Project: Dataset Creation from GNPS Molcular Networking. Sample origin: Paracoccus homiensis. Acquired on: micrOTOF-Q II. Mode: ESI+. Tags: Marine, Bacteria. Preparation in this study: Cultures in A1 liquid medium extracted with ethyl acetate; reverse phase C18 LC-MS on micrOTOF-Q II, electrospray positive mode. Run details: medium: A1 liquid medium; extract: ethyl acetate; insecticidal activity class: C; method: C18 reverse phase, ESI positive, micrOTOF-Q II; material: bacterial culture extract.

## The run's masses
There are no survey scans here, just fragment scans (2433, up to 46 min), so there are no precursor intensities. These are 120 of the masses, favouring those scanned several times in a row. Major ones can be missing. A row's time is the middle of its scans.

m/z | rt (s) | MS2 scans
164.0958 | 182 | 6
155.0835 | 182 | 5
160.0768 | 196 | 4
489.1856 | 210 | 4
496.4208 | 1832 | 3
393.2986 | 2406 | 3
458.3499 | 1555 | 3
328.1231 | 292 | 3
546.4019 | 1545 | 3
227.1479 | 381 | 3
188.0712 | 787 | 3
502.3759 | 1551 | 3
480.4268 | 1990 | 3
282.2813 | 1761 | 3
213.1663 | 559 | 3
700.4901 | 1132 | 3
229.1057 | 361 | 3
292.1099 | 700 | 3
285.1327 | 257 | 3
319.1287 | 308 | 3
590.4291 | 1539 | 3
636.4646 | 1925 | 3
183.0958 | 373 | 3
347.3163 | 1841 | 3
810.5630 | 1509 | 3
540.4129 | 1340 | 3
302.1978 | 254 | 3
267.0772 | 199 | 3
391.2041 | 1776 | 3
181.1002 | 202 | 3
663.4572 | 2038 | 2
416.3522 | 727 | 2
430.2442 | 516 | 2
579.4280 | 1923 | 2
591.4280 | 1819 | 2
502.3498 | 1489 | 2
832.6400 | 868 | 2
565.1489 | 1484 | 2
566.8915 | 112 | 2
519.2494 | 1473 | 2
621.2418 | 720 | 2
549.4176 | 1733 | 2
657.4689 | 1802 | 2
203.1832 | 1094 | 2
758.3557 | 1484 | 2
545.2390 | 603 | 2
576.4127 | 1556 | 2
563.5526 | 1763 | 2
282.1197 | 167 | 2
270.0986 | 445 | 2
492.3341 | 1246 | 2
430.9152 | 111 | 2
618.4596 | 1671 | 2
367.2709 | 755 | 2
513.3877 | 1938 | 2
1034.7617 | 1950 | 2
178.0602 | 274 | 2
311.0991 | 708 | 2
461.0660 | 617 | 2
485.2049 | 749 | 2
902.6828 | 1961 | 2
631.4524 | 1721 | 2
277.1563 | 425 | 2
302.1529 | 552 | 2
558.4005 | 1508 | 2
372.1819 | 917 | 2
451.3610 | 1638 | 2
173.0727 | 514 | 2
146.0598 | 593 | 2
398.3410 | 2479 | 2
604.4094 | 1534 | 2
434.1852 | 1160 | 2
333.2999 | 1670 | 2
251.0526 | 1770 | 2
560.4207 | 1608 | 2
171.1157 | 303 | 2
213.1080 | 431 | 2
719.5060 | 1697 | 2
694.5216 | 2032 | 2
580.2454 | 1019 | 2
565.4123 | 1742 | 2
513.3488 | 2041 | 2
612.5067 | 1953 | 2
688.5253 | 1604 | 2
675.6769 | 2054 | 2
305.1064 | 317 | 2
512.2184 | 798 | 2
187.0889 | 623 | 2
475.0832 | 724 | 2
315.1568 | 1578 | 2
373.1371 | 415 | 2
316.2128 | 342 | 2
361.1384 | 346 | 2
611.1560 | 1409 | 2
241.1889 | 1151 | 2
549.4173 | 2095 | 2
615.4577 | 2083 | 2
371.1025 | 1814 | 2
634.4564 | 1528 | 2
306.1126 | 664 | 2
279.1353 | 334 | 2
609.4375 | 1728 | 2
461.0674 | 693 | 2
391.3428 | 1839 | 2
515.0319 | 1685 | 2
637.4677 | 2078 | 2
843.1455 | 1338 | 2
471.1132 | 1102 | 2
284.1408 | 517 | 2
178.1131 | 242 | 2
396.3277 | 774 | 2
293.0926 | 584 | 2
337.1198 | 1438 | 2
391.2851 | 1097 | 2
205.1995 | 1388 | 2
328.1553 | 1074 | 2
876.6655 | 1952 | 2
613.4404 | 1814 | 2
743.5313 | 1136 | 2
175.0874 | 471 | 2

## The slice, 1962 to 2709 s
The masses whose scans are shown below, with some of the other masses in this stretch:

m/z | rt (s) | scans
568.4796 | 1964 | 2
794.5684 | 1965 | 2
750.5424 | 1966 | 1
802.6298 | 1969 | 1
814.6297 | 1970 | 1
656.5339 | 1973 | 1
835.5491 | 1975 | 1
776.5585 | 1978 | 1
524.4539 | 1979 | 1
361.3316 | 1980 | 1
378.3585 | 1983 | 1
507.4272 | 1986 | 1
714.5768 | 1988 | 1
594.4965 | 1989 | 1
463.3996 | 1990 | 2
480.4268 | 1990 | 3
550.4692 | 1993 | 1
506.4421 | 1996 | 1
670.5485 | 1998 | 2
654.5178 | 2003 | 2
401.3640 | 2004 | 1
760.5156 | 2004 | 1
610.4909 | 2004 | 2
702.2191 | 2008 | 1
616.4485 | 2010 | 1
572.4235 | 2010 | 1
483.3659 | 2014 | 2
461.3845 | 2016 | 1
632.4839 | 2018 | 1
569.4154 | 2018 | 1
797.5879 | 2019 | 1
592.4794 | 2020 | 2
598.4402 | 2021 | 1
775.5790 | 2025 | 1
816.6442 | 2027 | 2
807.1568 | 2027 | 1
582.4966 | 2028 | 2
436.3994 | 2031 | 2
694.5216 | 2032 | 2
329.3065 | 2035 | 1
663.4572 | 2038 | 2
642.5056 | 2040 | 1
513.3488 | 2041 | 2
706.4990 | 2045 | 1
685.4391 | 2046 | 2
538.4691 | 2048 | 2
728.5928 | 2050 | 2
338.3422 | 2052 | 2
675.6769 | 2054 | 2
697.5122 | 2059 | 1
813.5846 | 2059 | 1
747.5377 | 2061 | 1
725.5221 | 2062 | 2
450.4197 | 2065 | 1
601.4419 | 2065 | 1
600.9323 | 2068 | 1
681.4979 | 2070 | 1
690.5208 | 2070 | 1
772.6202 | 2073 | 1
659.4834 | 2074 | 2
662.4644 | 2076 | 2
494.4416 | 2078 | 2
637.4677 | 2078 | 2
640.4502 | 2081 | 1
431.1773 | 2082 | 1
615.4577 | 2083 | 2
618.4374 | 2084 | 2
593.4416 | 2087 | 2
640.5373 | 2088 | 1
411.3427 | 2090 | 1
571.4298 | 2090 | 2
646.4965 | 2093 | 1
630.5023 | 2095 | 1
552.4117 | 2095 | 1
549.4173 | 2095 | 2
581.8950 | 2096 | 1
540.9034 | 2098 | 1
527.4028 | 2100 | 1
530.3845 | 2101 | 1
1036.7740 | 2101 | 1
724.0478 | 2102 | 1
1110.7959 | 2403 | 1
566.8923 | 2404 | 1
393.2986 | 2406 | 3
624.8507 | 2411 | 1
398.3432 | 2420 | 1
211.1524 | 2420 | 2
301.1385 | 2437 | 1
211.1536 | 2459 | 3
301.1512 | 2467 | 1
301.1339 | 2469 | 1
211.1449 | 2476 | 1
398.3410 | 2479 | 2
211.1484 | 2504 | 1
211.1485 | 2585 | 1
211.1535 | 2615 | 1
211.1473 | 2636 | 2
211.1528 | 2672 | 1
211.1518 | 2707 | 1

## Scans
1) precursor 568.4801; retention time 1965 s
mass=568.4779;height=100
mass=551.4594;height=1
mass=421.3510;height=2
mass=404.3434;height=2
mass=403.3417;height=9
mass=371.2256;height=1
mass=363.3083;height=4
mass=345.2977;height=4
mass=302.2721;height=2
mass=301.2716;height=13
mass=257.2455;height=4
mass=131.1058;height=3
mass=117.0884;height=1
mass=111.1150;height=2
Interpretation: Likely formula C30H62O8 ([M+NH4]+, ion C30H66NO8+). Estimated probability 0.84.
Fragment ions: 131.1058 C7H15O2+ | 257.2455 C16H33O2+ | 301.2716 C18H37O3+ | 363.3083 C20H43O5+ | 421.3510 C23H49O6+ | 568.4779 C30H66NO8+ (precursor)

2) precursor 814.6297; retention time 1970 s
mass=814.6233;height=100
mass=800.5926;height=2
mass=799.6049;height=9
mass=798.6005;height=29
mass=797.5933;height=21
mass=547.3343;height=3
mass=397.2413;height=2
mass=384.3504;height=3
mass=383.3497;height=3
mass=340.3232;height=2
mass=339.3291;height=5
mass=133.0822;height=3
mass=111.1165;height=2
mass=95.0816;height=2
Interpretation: Neutral losses: NH3 to 797.5933. Low-mass fragments fit 111.1165 C8H15+. No formula scored well. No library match.

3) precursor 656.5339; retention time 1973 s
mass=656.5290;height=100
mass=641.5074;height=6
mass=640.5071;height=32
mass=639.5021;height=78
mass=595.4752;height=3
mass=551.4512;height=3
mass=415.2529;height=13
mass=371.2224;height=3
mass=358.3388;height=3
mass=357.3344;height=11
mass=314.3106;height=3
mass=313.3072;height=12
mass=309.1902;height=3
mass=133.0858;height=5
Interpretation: [M+NH4]+ of C34H70O10; a weak lead is CCCCCCCCCCCCCCCCOCCOCCOCCOCCOCCOCCOCCOCCOCCO or something close to it. Estimated probability 0.52.
Fragment ions: 313.3072 C20H41O2+ | 357.3344 C22H45O3+ | 415.2529 C18H39O10+ | 639.5021 C34H71O10+ loss of NH3 | 656.5290 C34H74NO10+ (precursor)

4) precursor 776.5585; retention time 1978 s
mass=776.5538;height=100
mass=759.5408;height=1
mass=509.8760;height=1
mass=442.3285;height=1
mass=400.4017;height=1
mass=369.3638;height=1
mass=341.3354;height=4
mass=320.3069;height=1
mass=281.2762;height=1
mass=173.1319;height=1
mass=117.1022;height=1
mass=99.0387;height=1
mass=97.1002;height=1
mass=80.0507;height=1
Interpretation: Low-mass fragments fit 173.1319 C13H17+, 117.1022 C5H13N2O+, 97.1002 C7H13+. No formula scored well. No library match.

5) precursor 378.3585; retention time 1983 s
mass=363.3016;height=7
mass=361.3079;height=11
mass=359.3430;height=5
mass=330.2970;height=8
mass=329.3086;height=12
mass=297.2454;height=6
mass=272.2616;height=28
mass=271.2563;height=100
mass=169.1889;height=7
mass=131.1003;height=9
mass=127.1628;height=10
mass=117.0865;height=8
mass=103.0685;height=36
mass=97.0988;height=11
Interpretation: Ion formula C21H48NO4+; adduct and structure open. This scan alone may not settle the call. Some main peaks are unassigned, so the spectrum may be mixed.

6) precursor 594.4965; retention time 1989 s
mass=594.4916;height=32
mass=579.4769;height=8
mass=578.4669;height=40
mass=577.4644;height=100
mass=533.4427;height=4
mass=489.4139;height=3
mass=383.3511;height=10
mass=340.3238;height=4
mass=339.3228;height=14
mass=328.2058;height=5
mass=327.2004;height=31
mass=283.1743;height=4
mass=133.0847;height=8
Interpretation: [M+NH4]+ of C32H64O8; a weak lead is CCCCCCCCC=CCCCCCCCCOCCOCCOCCOCCOCCOCCOCCO or something close to it. Estimated probability 0.56.
Fragment ions: 283.1743 C12H27O7+ | 327.2004 C14H31O8+ | 577.4644 C32H65O8+ loss of NH3 | 594.4916 C32H68NO8+ (precursor)

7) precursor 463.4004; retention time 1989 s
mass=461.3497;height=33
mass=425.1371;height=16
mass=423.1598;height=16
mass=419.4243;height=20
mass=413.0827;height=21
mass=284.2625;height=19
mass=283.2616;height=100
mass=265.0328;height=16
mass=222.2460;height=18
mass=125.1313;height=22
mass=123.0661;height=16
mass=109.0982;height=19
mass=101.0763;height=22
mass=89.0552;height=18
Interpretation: Ion formula C26H55O6+; adduct and structure open. This ion alone may not settle the call. Some main peaks are unassigned, so the spectrum may be mixed.

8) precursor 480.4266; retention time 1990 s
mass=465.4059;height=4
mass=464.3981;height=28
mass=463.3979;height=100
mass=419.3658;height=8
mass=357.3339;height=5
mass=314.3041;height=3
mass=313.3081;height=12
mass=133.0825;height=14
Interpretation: [M+NH4]+ of C26H54O6; a weak lead is 2-[2-[2-[2-(2-hexadecoxyethoxy)ethoxy]ethoxy]ethoxy]ethanol, CCCCCCCCCCCCCCCCOCCOCCOCCOCCOCCO or something close to it. This scan alone may not settle the call. Estimated probability 0.50.
Fragment ions: 463.3979 C26H55O6+ loss of NH3

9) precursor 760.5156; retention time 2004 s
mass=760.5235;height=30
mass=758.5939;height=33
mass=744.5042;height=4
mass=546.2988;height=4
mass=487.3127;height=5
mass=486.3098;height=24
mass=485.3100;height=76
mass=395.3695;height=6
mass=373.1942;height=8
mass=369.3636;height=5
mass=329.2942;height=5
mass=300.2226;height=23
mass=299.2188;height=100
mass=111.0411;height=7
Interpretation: Ion formula probably C40H75NO10P+.

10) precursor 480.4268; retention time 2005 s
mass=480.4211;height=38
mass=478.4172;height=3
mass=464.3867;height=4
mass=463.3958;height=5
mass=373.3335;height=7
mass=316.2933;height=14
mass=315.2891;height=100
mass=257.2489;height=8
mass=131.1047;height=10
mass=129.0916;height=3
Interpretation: Ion formula probably C26H58NO6+. Some main peaks are unassigned, so the spectrum may be mixed.

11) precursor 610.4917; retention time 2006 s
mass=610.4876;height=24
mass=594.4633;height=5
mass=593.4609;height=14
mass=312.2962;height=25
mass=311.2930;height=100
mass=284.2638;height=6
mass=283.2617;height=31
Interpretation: [M+NH4]+ of C32H64O9; a weak lead is CCCCCCCCCCCCCCCCCC(=O)OCCOCCOCCOCCOCCOCCOCCO or something close to it. Estimated probability 0.69. Class: Fatty Acyls.
Fragment ions: 283.2617 C18H35O2+ | 311.2930 C20H39O2+ | 593.4609 C32H65O9+ loss of NH3 | 610.4876 C32H68NO9+ (precursor)

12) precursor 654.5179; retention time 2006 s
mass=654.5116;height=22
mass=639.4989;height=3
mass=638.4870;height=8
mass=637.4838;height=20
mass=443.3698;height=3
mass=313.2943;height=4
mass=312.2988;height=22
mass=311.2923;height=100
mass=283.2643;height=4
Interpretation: Likely CCCCCCCCCCCCCCCCCC(=O)OCCOCCOCCOCCOCCOCCOCCOCCO or a close isomer (C34H68O10, [M+NH4]+). Estimated probability 0.71. Class: Fatty Acyls.
Fragment ions: 311.2923 C20H39O2+ | 637.4838 C34H69O10+ loss of NH3 | 654.5116 C34H72NO10+ (precursor)

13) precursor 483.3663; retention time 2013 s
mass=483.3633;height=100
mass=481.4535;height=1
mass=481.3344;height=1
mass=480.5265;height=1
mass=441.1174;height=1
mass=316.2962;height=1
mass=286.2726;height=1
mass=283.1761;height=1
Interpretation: Ion formula probably C26H52NaO6+. This ion alone may not settle the call.

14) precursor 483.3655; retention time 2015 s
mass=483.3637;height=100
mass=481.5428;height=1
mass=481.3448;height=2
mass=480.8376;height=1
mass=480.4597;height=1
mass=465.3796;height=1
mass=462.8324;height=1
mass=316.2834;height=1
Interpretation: Ion formula probably C26H52NaO6+. This ion alone may not settle the call.

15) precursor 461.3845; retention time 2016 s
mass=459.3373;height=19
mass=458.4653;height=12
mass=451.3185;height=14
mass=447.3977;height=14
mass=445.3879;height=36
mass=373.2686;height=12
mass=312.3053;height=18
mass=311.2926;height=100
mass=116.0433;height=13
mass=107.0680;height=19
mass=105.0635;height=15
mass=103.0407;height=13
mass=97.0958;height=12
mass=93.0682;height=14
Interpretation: Ion formula probably C26H53O6+.

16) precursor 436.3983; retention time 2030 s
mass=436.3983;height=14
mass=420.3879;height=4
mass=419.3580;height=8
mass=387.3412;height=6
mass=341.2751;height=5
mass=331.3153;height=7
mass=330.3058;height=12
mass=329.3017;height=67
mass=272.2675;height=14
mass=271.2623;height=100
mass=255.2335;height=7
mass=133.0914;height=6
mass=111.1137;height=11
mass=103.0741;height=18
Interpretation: Ion formula probably C24H54NO5+. Some main peaks are unassigned, so the spectrum may be mixed.

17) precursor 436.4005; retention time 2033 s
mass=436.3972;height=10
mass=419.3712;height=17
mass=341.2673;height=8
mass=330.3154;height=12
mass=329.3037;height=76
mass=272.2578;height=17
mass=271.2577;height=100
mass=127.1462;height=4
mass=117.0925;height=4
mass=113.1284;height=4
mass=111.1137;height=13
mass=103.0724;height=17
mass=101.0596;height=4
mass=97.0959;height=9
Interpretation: Ion formula probably C24H54NO5+. Some main peaks are unassigned, so the spectrum may be mixed.

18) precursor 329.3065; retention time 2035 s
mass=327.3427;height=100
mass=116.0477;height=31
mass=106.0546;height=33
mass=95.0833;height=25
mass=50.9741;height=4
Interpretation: Ion formula probably C20H41O3+. Some main peaks are unassigned, so the spectrum may be mixed.

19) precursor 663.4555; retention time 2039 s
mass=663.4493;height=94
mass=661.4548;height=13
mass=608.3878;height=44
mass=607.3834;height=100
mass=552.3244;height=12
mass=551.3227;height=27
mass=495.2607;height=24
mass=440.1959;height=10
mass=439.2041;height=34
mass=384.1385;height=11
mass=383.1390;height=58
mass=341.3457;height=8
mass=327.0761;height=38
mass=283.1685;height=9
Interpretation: Ion formula probably C42H64O4P+. This scan alone may not settle the call. Estimated probability 0.81.
Fragment ions: 327.0761 C18H16O4P+ | 383.1390 C22H24O4P+ | 439.2041 C26H32O4P+ | 495.2607 C30H40O4P+ | 551.3227 C34H48O4P+ | 663.4493 C42H64O4P+ (precursor)
Possible structures for C42H63O4P [M+H]+ (probability): 10% Tris(2,4-di-tert-butylphenyl)phosphate, CC(C)(C)c1ccc(OP(=O)(Oc2ccc(C(C)(C)C)cc2C(C)(C)C)Oc2ccc(C(C)(C)C)cc2C(C)(C)C)c(C(C)(C)C)c1 | 90% none of these

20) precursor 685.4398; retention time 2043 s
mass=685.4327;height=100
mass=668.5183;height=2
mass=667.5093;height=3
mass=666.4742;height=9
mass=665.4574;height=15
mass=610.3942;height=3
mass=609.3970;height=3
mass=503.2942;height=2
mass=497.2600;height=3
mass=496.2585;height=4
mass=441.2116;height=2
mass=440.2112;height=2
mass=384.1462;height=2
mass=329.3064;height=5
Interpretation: Ion formula probably C42H63NaO4P+. This ion alone may not settle the call.

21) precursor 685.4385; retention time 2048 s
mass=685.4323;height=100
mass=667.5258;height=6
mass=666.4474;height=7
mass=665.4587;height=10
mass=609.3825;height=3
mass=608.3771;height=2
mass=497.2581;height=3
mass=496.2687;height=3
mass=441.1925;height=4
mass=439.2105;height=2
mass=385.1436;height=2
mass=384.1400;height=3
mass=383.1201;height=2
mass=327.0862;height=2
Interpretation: Ion formula probably C42H63NaO4P+. This ion alone may not settle the call.

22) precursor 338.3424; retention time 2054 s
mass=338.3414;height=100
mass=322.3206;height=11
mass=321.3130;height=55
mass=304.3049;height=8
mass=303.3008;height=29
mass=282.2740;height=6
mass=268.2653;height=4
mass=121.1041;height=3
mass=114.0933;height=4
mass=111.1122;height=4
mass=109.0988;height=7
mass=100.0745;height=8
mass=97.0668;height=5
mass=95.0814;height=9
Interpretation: Probably FA 22:1 amide, C22H43NO, as [M+H]+. Estimated probability 0.89.
Fragment ions: 100.0745 C5H10NO+ | 321.3130 C22H41O+ loss of NH3 | 338.3414 C22H44NO+ (precursor)

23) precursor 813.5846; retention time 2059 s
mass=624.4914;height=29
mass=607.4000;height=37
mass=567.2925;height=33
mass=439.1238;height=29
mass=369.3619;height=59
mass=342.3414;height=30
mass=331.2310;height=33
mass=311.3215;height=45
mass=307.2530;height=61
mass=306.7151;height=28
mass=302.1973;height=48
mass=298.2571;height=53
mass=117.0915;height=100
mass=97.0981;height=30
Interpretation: Low-mass fragments fit 117.0915 C6H13O2+. No formula scored well. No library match.

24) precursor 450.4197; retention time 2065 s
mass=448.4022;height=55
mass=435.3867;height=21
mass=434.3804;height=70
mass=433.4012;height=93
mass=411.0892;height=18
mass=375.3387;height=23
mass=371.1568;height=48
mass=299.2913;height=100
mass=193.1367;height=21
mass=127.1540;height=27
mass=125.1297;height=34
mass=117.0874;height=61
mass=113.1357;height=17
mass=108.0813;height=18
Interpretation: Low-mass fragments fit 108.0813 C7H10N+. No formula scored well. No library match.

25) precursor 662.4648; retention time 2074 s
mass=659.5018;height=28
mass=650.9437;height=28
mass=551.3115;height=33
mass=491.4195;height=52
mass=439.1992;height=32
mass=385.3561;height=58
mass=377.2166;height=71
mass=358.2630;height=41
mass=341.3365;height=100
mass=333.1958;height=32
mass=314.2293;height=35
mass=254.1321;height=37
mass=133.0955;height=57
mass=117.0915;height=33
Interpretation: Low-mass fragments fit 133.0955 C5H13N2O2+, 117.0915 C6H13O2+. No formula scored well. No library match.

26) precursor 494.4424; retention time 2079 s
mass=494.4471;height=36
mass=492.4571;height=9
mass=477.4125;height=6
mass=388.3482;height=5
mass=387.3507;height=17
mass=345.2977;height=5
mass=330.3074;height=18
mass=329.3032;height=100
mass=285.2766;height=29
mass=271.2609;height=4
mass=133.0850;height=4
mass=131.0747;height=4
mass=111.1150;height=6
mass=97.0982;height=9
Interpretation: Formula candidates: C31H57N3Na+, score 0.32. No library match.

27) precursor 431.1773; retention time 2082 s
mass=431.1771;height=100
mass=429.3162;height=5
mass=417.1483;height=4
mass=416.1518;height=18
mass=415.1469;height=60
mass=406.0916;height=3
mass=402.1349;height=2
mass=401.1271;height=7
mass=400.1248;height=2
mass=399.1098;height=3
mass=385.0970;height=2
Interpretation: Ion formula probably C26H27N2O2S+. This scan alone may not settle the call. Estimated probability 0.68.
Fragment ions: 415.1469 C25H23N2O2S+ loss of CH4 | 431.1771 C26H27N2O2S+ (precursor)
Possible structures for C26H26N2O2S [M+H]+ (probability): 36% CC(C)(C)c1ccc2oc(-c3ccc(-c4nc5cc(C(C)(C)C)ccc5o4)s3)nc2c1 | 3% CC1(C)CCN2CCC(C)(C)c3c2c1cc1cc(-c2nc4ccccc4s2)c(=O)oc31 | 61% none of these

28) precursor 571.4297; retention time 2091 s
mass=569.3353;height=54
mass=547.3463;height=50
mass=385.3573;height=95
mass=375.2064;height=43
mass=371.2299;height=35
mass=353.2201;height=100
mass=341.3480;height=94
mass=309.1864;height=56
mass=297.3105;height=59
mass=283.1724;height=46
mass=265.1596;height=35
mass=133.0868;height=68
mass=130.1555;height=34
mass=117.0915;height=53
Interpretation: Low-mass fragments fit 117.0915 C6H13O2+. No formula scored well. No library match.

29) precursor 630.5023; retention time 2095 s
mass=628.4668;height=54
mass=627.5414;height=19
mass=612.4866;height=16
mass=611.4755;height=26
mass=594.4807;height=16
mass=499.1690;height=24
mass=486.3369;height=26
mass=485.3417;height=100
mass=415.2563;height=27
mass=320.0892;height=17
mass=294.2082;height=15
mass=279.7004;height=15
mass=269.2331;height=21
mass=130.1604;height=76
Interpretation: Neutral losses: H2O to 612.4866. No formula scored well. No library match.

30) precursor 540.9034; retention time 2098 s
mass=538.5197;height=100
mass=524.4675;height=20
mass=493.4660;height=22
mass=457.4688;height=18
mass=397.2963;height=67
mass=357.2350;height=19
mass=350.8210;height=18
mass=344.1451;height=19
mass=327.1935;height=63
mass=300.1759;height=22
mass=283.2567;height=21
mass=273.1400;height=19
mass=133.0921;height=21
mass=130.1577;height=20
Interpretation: Low-mass fragments fit 130.1577 C8H20N+. No formula scored well. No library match.

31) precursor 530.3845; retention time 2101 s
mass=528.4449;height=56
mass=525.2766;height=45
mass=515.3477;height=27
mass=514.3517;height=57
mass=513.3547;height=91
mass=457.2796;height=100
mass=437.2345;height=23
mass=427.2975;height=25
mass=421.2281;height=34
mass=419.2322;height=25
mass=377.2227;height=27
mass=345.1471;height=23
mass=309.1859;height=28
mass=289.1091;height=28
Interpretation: Ion formula probably C32H52NO5+.

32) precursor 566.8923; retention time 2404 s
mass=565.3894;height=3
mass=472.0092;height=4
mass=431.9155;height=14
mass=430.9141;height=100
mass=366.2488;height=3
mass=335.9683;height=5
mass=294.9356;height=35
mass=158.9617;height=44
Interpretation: Reads as salt cluster ion. Estimated probability 0.80.

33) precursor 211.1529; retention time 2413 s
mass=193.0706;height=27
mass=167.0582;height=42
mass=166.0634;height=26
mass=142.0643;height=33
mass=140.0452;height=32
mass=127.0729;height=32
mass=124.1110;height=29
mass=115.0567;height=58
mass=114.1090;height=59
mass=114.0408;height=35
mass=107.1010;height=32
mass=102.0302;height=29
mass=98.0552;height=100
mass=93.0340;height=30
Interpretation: Low-mass fragments fit 124.1110 C8H14N+. No formula scored well. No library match.

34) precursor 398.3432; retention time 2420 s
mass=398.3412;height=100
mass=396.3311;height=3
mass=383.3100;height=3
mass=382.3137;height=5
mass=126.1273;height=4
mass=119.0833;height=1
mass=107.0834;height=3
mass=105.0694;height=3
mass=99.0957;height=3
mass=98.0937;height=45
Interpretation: Low-mass fragments fit 126.1273 C8H16N+, 105.0694 C8H9+. No formula scored well. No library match.

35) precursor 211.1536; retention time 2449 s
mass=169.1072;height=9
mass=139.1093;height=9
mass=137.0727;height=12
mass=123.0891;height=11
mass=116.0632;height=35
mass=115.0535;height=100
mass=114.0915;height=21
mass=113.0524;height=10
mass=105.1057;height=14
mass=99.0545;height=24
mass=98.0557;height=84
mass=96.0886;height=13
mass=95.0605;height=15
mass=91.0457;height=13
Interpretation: Low-mass fragments fit 114.0915 C6H12NO+, 99.0545 C4H7N2O+, 95.0605 C5H7N2+. No formula scored well. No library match.

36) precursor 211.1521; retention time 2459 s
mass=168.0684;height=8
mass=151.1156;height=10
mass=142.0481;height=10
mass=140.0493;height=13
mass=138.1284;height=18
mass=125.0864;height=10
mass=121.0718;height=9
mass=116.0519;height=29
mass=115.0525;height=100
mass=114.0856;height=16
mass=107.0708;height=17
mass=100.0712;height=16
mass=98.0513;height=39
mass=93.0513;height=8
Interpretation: No formula scored well. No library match.

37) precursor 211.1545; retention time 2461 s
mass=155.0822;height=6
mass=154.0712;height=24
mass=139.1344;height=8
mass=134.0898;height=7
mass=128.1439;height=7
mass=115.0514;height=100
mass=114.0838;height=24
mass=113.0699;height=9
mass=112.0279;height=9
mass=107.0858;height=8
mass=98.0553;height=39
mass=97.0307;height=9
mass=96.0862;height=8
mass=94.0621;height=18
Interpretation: Low-mass fragments fit 113.0699 C5H9N2O+. No formula scored well. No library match.

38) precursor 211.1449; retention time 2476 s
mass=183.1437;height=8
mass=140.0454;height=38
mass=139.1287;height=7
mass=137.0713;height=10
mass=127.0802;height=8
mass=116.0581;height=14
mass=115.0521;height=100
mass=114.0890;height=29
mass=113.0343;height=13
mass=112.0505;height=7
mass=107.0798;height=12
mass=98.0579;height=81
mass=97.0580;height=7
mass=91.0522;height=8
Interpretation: Ion formula probably C11H19N2O2+. This spectrum alone may not be enough to confirm it. Some main peaks are unassigned, so the spectrum may be mixed.

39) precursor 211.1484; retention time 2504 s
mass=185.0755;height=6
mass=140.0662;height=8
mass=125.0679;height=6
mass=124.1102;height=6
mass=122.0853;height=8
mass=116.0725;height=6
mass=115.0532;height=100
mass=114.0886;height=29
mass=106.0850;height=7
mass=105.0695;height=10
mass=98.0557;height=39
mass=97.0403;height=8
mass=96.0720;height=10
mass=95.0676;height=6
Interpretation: Low-mass fragments fit 115.0532 C9H7+, 105.0695 C8H9+. No formula scored well. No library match.

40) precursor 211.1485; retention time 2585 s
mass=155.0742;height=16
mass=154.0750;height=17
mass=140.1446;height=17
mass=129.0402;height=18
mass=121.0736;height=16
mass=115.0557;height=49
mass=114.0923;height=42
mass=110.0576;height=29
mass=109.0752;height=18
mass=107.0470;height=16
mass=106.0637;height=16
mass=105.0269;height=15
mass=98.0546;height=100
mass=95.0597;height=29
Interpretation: No formula scored well. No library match.

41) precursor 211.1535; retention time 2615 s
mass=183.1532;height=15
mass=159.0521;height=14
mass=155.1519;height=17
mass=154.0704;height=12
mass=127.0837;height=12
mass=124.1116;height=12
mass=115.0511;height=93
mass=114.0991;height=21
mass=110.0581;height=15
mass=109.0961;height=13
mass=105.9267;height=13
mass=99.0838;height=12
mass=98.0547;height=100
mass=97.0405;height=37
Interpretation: Low-mass fragments fit 124.1116 C8H14N+. No formula scored well. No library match.

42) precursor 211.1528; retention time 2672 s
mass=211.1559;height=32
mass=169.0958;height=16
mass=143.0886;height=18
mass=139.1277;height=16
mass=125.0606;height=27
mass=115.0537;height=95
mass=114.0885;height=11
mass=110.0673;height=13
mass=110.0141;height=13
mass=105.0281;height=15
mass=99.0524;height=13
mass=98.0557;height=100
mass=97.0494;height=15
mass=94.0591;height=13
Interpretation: Neutral losses: C5H8 to 143.0886. Low-mass fragments fit 97.0494 C3H5N4+. No formula scored well. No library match.

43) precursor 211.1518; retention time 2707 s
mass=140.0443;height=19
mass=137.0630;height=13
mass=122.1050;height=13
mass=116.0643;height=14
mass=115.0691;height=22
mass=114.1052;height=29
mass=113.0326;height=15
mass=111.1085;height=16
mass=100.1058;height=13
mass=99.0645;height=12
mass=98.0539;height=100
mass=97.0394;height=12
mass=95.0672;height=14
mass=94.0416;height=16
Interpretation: No formula scored well. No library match.

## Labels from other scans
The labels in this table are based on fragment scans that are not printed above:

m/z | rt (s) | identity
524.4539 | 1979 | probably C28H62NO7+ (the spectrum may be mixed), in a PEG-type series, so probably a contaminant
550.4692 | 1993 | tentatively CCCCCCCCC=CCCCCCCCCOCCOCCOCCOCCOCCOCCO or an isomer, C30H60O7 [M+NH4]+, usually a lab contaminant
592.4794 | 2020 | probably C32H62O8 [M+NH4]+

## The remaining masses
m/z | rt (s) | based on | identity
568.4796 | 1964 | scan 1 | probably C30H62O8 [M+NH4]+, in a PEG-type series, so probably a contaminant
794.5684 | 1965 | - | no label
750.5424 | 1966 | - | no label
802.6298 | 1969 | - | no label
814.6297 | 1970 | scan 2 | no label
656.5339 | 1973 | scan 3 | tentatively CCCCCCCCCCCCCCCCOCCOCCOCCOCCOCCOCCOCCOCCOCCO or an isomer, C34H70O10 [M+NH4]+, usually a lab contaminant
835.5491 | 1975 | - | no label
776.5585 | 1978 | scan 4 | no label
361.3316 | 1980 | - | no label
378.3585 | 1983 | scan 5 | probably C21H48NO4+ (the spectrum may be mixed)
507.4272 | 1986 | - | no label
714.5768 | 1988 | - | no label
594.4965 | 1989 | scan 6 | tentatively CCCCCCCCC=CCCCCCCCCOCCOCCOCCOCCOCCOCCOCCO or an isomer, C32H64O8 [M+NH4]+, usually a lab contaminant
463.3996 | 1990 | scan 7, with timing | probably [M+H]+ of the molecule that gives 480.4268 (C26H54O6), usually a lab contaminant
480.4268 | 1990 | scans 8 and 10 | tentatively 2-[2-[2-[2-(2-hexadecoxyethoxy)ethoxy]ethoxy]ethoxy]ethanol or an isomer, C26H54O6 [M+NH4]+, usually a lab contaminant
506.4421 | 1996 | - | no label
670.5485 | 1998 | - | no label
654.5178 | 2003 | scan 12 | likely CCCCCCCCCCCCCCCCCC(=O)OCCOCCOCCOCCOCCOCCOCCOCCO or an isomer, C34H68O10 [M+NH4]+, usually a lab contaminant
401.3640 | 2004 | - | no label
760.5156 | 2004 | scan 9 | tentatively C40H75NO10P+
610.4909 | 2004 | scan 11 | tentatively CCCCCCCCCCCCCCCCCC(=O)OCCOCCOCCOCCOCCOCCOCCO or an isomer, C32H64O9 [M+NH4]+, usually a lab contaminant
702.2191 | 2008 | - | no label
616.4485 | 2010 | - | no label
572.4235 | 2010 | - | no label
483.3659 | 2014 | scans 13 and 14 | tentatively C26H52NaO6+
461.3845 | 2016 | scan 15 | tentatively C26H53O6+
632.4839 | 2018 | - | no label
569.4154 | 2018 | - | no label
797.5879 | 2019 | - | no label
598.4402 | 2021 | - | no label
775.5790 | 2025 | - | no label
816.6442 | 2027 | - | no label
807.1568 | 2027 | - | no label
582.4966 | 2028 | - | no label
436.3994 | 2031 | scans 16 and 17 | tentatively C24H54NO5+ (the spectrum may be mixed), in a PEG-type series, so probably a contaminant
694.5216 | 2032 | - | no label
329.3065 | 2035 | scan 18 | tentatively C20H41O3+ (the spectrum may be mixed)
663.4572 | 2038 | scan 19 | tentatively C42H64O4P+
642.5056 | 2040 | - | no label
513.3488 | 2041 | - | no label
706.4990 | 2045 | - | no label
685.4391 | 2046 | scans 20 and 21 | tentatively C42H63NaO4P+
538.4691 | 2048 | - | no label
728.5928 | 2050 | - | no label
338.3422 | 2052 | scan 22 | likely FA 22:1 amide, C22H43NO [M+H]+, usually a lab contaminant
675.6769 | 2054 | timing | probably [2M+H]+ of the molecule that gives 338.3422 (likely FA 22:1 amide), usually a lab contaminant
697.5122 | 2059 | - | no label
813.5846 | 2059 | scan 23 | no label
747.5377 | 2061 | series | probably an ethoxylated polymer, in a series with steps of C2H4O
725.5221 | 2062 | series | probably an ethoxylated polymer, in a series with steps of C2H4O
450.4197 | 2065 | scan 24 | no label
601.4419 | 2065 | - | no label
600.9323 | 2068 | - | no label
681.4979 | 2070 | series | probably an ethoxylated polymer, in a series with steps of C2H4O
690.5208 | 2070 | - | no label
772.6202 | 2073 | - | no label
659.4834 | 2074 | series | probably an ethoxylated polymer, in a series with steps of C2H4O
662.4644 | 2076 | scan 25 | no label
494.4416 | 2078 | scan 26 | no label
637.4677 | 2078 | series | probably an ethoxylated polymer, in a series with steps of C2H4O
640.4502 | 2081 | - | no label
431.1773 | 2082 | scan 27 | tentatively C26H27N2O2S+
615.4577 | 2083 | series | probably an ethoxylated polymer, in a series with steps of C2H4O
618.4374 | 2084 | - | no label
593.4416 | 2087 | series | probably an ethoxylated polymer, in a series with steps of C2H4O
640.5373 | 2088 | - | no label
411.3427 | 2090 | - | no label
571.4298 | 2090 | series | probably an ethoxylated polymer, in a series with steps of C2H4O
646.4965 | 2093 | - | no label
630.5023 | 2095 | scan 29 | no label
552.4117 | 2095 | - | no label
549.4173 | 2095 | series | probably an ethoxylated polymer, in a series with steps of C2H4O
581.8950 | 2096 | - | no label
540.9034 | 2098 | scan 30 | no label
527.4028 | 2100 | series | probably an ethoxylated polymer, in a series with steps of C2H4O
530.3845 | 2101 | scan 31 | tentatively C32H52NO5+
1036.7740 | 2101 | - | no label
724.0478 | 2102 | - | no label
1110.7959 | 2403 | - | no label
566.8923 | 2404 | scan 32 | probably a salt cluster ion
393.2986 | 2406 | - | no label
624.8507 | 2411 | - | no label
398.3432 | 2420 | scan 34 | no label
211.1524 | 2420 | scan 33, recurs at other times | no label (perhaps background, or a peak's tail)
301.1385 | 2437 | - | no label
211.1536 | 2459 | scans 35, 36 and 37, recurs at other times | no label (perhaps background, or a peak's tail)
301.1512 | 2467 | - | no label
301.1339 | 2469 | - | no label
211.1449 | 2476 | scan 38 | tentatively C11H19N2O2+ (the spectrum may be mixed)
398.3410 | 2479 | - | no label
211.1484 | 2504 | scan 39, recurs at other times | no label (perhaps background, or a peak's tail)
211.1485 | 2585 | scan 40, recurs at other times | no label (perhaps background, or a peak's tail)
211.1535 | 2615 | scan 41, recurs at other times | no label (perhaps background, or a peak's tail)
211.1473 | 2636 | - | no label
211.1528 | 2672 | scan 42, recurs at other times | no label (perhaps background, or a peak's tail)
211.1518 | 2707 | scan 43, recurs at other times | no label (perhaps background, or a peak's tail)

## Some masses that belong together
- At 1990 s, 2 masses probably come from one molecule, tentatively 2-[2-[2-[2-(2-hexadecoxyethoxy)ethoxy]ethoxy]ethoxy]ethanol or an isomer (C26H54O6), usually a lab contaminant: 480.4268 [M+NH4]+ and 463.3996 [M+H]+.
- At 2052 s, 2 masses probably come from one molecule, likely FA 22:1 amide (C22H43NO), usually a lab contaminant: 338.3422 [M+H]+ and 675.6769 [2M+H]+.